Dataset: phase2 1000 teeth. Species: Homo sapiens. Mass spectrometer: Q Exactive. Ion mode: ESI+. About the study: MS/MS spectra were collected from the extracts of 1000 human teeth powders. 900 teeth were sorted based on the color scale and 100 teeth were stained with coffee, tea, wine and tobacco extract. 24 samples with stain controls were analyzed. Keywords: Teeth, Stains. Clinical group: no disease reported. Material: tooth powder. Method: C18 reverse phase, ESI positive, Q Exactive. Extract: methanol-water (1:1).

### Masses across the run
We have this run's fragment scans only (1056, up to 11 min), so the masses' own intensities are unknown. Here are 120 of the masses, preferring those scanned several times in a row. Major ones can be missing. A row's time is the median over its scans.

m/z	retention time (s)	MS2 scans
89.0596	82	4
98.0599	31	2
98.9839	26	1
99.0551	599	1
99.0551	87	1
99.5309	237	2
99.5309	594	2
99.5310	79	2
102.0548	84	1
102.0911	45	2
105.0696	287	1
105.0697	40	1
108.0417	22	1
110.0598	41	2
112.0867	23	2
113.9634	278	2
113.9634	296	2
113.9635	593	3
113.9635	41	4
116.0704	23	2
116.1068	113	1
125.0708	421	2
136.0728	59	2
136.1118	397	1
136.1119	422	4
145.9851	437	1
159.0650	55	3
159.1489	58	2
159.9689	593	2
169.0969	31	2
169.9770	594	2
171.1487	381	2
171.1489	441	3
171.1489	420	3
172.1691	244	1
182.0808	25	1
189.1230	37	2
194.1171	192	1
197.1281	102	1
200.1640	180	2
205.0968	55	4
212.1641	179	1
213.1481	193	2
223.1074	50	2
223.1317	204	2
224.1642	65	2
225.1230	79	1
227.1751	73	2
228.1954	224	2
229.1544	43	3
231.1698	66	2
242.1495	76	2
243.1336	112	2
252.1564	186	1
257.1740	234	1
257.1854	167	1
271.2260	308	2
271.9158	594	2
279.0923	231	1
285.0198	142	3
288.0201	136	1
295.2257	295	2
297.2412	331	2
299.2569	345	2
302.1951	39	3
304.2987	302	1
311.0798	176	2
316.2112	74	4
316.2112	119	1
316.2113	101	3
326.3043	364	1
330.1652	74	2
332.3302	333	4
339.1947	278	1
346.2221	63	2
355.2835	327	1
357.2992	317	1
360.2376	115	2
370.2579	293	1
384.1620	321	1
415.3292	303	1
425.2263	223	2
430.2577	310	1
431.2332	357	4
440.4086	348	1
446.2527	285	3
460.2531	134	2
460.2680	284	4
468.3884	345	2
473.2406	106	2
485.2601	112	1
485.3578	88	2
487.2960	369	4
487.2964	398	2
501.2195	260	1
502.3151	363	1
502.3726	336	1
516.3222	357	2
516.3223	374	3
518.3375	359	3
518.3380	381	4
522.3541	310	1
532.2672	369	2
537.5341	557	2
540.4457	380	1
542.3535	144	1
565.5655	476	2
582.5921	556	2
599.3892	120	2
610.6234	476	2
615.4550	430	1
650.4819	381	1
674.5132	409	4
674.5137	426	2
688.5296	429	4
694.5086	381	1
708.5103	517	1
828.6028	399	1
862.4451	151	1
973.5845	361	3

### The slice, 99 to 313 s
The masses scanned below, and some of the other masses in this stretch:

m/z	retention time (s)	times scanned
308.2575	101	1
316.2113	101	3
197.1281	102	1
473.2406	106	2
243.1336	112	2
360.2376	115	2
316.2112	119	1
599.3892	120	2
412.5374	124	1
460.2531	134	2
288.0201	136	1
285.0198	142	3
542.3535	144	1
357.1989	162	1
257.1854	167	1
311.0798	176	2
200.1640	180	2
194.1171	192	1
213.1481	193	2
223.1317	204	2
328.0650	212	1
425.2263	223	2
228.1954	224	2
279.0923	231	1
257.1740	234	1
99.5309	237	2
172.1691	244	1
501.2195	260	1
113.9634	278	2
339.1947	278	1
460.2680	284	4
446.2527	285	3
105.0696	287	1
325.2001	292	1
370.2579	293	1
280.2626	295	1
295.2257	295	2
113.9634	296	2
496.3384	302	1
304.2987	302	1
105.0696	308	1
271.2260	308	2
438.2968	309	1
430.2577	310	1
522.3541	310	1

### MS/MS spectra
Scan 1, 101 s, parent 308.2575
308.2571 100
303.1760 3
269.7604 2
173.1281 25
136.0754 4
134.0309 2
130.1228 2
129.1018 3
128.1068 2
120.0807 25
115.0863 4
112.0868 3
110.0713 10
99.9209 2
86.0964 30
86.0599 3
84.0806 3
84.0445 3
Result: Ion formula probably C19H34NO2+.
Peaks:
  308.2571 C19H34NO2+ precursor
  136.0754 C8H10NO+ loss of C11H24O
  130.1228 C7H16NO+ loss of C12H18O
  128.1068 C7H14NO+ loss of C12H20O
  120.0807 C8H10N+ loss of C11H24O2
  86.0964 C5H12N+
  86.0599 C4H8NO+
  84.0806 C5H10N+
  84.0445 C4H6NO+

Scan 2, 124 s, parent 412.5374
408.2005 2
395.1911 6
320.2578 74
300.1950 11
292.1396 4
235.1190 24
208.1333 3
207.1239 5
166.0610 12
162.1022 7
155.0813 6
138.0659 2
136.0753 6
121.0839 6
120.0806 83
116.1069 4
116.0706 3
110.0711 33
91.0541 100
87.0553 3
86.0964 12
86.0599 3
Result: Fragments with one fitting formula: 162.1022 C9H12N3+, 155.0813 C7H11N2O2+, 120.0806 C8H10N+, 110.0711 C5H8N3+, 91.0541 C7H7+, 86.0964 C5H12N+.

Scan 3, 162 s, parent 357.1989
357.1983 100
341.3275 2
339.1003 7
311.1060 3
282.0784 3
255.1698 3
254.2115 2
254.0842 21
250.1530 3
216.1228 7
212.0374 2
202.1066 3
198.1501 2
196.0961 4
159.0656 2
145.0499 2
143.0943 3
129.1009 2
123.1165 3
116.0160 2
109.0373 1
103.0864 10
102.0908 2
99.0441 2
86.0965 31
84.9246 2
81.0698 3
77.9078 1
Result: Fragments with one fitting formula: 123.1165 C9H15+, 103.0864 C4H11N2O+, 99.0441 C5H7O2+, 86.0965 C5H12N+, 81.0698 C6H9+.

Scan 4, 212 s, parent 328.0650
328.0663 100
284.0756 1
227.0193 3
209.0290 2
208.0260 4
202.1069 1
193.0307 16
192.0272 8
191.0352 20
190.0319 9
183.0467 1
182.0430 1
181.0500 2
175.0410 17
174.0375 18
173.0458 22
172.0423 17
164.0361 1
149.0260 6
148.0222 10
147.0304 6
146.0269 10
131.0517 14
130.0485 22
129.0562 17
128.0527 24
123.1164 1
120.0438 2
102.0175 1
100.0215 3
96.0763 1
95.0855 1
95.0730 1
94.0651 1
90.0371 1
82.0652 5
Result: Fragments with one fitting formula: 94.0651 C6H8N+, 82.0652 C5H8N+.

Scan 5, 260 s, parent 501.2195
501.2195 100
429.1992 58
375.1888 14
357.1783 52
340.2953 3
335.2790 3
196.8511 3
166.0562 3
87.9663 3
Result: Ion C24H34N2NaO8+, likely [M+Na]+ of C24H34N2O8; structure open. This scan alone may not settle the call.
Peaks:
  501.2195 C24H34N2NaO8+ precursor
  429.1992 C21H30N2NaO6+ loss of C3H4O2
  375.1888 C18H28N2NaO5+ loss of C6H6O3
  357.1783 C18H26N2NaO4+ loss of C6H8O4

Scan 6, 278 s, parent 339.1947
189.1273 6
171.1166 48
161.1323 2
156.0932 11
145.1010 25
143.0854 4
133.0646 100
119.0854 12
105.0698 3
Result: The ion is C22H27O3+. Class: Benzene and substituted derivatives.
Peaks:
  189.1273 C13H17O+ loss of C9H10O2
  171.1166 C13H15+ loss of C9H12O3
  156.0932 C12H12+•
  145.1010 C11H13+ loss of C11H14O3
  143.0854 C11H11+ loss of C11H16O3
  133.0646 C9H9O+
  119.0854 C9H11+

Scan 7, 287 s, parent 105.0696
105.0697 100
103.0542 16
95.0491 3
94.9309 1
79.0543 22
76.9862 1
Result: The ion is C8H9+.
Peaks:
  105.0697 C8H9+ precursor
  79.0543 C6H7+ loss of C2H2

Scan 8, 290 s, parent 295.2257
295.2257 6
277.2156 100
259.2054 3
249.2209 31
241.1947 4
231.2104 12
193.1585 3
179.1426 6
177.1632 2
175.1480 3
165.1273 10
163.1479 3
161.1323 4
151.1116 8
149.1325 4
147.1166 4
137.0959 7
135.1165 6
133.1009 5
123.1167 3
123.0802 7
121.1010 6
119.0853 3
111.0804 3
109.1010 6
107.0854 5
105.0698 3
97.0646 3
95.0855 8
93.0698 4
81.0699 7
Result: Ion C18H31O3+, likely [M+H]+ of C18H30O3; structure open.
Chance of each structure for C18H30O3 [M+H]+:
  13-(3-oxocyclopenten-1-yl)tridecanoic acid, O=C(O)CCCCCCCCCCCCC1=CC(=O)CC1, p=0.08
  CCCCCC1=C(CCCCCCCC(=O)O)CCC1=O (in silico), p=0.04
  8-((1R,5S)-2-oxo-5-pentylcyclopent-3-en-1-yl)octanoic acid, CCCCCC1C=CC(=O)C1CCCCCCCC(=O)O, p=0.04
  none of these, p=0.84
Peaks:
  295.2257 C18H31O3+ precursor
  277.2156 C18H29O2+ loss of H2O
  249.2209 C17H29O+ loss of CH2O2
  231.2104 C17H27+ loss of CH2O2 + H2O
  179.1426 C12H19O+ loss of C6H12O2
  165.1273 C11H17O+ loss of C7H14O2
  161.1323 C12H17+ loss of C6H14O3
  151.1116 C10H15O+ loss of C8H16O2
  149.1325 C11H17+ loss of C7H14O3
  147.1166 C11H15+ loss of C7H16O3
  137.0959 C9H13O+ loss of C9H18O2
  135.1165 C10H15+ loss of C8H16O3
  133.1009 C10H13+ loss of C8H18O3
  123.0802 C8H11O+ loss of C10H20O2
  121.1010 C9H13+ loss of C9H18O3
  109.1010 C8H13+ loss of C10H18O3
  107.0854 C8H11+ loss of C10H20O3
  95.0855 C7H11+
  81.0699 C6H9+

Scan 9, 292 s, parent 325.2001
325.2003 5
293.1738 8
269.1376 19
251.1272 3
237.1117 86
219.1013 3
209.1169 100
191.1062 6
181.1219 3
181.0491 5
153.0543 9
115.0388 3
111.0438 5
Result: Ion formula probably C18H29O5+.
Peaks:
  325.2003 C18H29O5+ precursor
  293.1738 C17H25O4+ loss of CH4O
  269.1376 C14H21O5+ loss of C4H8
  237.1117 C13H17O4+ loss of C5H12O
  209.1169 C12H17O3+ loss of C6H12O2
  191.1062 C12H15O2+ loss of C6H14O3
  181.0491 C9H9O4+ loss of C9H20O
  153.0543 C8H9O3+ loss of C10H20O2
  111.0438 C6H7O2+

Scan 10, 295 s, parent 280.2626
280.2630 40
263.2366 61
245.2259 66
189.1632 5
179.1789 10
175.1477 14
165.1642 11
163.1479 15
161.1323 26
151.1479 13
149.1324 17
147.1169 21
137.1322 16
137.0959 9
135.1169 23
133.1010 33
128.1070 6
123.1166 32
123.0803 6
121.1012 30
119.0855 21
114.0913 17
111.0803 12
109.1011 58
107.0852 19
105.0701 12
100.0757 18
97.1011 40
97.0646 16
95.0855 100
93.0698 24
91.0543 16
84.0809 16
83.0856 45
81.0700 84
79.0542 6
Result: The ion is C18H34NO+. Class: Fatty Acyls.
Peaks:
  280.2630 C18H34NO+ precursor
  263.2366 C18H31O+ loss of NH3
  245.2259 C18H29+ loss of H2O + NH3
  179.1789 C13H23+ loss of C5H11NO
  165.1642 C12H21+ loss of C6H13NO
  163.1479 C12H19+ loss of C6H15NO
  151.1479 C11H19+ loss of C7H15NO
  149.1324 C11H17+ loss of C7H17NO
  147.1169 C11H15+
  137.1322 C10H17+ loss of C8H17NO
  137.0959 C9H13O+ loss of C9H21N
  135.1169 C10H15+ loss of C8H19NO
  133.1010 C10H13+
  128.1070 C7H14NO+ loss of C11H20
  123.1166 C9H15+ loss of C9H19NO
  123.0803 C8H11O+ loss of C10H23N
  121.1012 C9H13+ loss of C9H21NO
  119.0855 C9H11+
  114.0913 C6H12NO+ loss of C12H22
  111.0803 C7H11O+ loss of C11H23N
  109.1011 C8H13+ loss of C10H21NO
  107.0852 C8H11+ loss of C10H23NO
  105.0701 C8H9+
  100.0757 C5H10NO+ loss of C13H24
  97.1011 C7H13+ loss of C11H21NO
  97.0646 C6H9O+ loss of C12H25N
  95.0855 C7H11+ loss of C11H23NO
  93.0698 C7H9+ loss of C11H25NO
  91.0543 C7H7+
  84.0809 C5H10N+ loss of C13H24O
  83.0856 C6H11+ loss of C12H23NO
  81.0700 C6H9+ loss of C12H25NO
  79.0542 C6H7+

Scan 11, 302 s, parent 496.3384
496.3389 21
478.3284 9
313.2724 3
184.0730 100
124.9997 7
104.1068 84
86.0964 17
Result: Lipid: LPC 16:0 (C24H50NO7P, [M+H]+). Branching and the place of the chain on the backbone are not determined.
Peaks:
  496.3389 C24H51NO7P+ precursor
  478.3284 C24H49NO6P+ loss of H2O
  184.0730 C5H15NO4P+
  124.9997 C2H6O4P+
  104.1068 C5H14NO+
  86.0964 C5H12N+

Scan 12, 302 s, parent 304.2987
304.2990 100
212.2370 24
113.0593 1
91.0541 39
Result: [M]+ of C21H38N: Benzododecinium, CCCCCCCCCCCC[N+](C)(C)Cc1ccccc1, or an isomer much like it. Class: Benzene and substituted derivatives.
Peaks:
  304.2990 C21H38N+ precursor
  212.2370 C14H30N+ loss of C7H8
  91.0541 C7H7+

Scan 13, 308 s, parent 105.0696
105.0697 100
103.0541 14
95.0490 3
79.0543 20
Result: The ion is C8H9+.
Peaks:
  105.0697 C8H9+ precursor
  79.0543 C6H7+ loss of C2H2

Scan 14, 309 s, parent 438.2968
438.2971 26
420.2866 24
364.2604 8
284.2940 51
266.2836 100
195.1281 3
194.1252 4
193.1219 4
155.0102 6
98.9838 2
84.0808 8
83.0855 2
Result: C21H44NO6P, seen as [M+H]+: LPE O-16:1. Compound class: ether lysophosphatidylethanolamine.
Peaks:
  438.2971 C21H45NO6P+ precursor
  420.2866 C21H43NO5P+ loss of H2O
  364.2604 C18H39NO4P+ loss of C3H6O2
  284.2940 C18H38NO+ loss of C3H7O5P
  266.2836 C18H36N+ loss of C3H9O6P
  155.0102 C3H8O5P+
  98.9838 H4O4P+
  84.0808 C5H10N+
  83.0855 C6H11+

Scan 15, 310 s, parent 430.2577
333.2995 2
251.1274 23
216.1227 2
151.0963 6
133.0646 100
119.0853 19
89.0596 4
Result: Level 4: C25H36NO5+.
Peaks:
  251.1274 C14H19O4+ loss of C11H17NO
  151.0963 C6H15O4+
  133.0646 C9H9O+
  119.0853 C9H11+

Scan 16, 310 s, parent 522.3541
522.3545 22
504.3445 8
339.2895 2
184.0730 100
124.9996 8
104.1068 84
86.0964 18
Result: [M+H]+ of LPC 18:1, C26H52NO7P (rule-based lipid annotation).
Peaks:
  522.3545 C26H53NO7P+ precursor
  504.3445 C26H51NO6P+ loss of H2O
  184.0730 C5H15NO4P+
  124.9996 C2H6O4P+
  104.1068 C5H14NO+
  86.0964 C5H12N+

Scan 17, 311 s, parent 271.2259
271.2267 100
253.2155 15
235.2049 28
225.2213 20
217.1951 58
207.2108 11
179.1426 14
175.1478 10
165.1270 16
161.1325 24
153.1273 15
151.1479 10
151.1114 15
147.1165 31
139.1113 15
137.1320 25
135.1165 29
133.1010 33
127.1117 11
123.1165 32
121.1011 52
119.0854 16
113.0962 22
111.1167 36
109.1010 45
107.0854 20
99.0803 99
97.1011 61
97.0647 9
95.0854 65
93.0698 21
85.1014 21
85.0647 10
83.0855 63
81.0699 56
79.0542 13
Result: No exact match. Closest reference: 12-Hydroxy lauric acid, O=C(O)CCCCCCCCCCCO ([M+H]+ 217.1798), shifted by +54.0470 (+C4H6). Formula C16H30O3, [M+H]+. Treat the relationship as a lead only.
Peaks:
  271.2267 C16H31O3+ precursor
  253.2155 C16H29O2+ loss of H2O
  235.2049 C16H27O+ loss of 2 H2O
  217.1951 C16H25+ loss of 3 H2O
  175.1478 C13H19+
  153.1273 C10H17O+ loss of C6H14O2
  151.1479 C11H19+ loss of C5H12O3
  147.1165 C11H15+
  139.1113 C9H15O+ loss of C7H16O2
  137.1320 C10H17+ loss of C6H14O3
  135.1165 C10H15+
  133.1010 C10H13+
  127.1117 C8H15O+ loss of C8H16O2
  123.1165 C9H15+ loss of C7H16O3
  121.1011 C9H13+
  113.0962 C7H13O+ loss of C9H18O2
  111.1167 C8H15+ loss of C8H16O3
  109.1010 C8H13+ loss of C8H18O3
  107.0854 C8H11+
  99.0803 C6H11O+ loss of C10H20O2
  97.1011 C7H13+ loss of C9H18O3
  97.0647 C6H9O+ loss of C10H22O2
  95.0854 C7H11+ loss of C9H20O3
  93.0698 C7H9+
  85.1014 C6H13+ loss of C10H18O3
  85.0647 C5H9O+ loss of C11H22O2
  83.0855 C6H11+ loss of C10H20O3
  81.0699 C6H9+ loss of C10H22O3
  79.0542 C6H7+

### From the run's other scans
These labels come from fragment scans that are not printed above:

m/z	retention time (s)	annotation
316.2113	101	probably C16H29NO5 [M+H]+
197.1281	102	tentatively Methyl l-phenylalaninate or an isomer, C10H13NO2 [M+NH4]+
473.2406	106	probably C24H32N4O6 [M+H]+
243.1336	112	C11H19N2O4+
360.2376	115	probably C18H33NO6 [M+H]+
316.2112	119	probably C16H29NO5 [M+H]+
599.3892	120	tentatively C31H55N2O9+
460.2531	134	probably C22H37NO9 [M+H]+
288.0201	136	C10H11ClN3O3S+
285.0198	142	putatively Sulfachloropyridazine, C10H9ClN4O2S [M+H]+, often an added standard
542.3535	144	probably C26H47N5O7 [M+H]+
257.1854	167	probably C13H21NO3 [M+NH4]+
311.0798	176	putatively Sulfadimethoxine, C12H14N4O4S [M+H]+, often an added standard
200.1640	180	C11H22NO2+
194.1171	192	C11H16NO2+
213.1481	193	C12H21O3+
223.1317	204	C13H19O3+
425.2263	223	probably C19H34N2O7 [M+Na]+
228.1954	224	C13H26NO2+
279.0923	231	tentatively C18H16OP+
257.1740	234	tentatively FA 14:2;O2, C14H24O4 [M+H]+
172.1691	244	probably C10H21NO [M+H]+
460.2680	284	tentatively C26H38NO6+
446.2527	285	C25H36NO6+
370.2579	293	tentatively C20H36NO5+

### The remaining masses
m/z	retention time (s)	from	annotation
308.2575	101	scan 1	tentatively C19H34NO2+
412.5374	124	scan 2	not assigned
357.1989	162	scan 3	not assigned
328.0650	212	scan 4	not assigned
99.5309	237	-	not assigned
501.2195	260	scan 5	probably C24H34N2O8 [M+Na]+
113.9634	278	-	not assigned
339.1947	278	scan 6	C22H27O3+
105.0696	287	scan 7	C8H9+
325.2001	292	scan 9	tentatively C18H29O5+
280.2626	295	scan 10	C18H34NO+
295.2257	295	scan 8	probably C18H30O3 [M+H]+
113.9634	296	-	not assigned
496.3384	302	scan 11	LPC 16:0, C24H50NO7P [M+H]+
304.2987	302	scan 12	Benzododecinium or an isomer, C21H38N [M]+, usually a lab contaminant
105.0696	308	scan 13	C8H9+
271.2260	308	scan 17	probably C16H30O3 [M+H]+
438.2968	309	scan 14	putatively LPE O-16:1, C21H44NO6P [M+H]+
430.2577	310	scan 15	C25H36NO5+
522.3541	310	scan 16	LPC 18:1, C26H52NO7P [M+H]+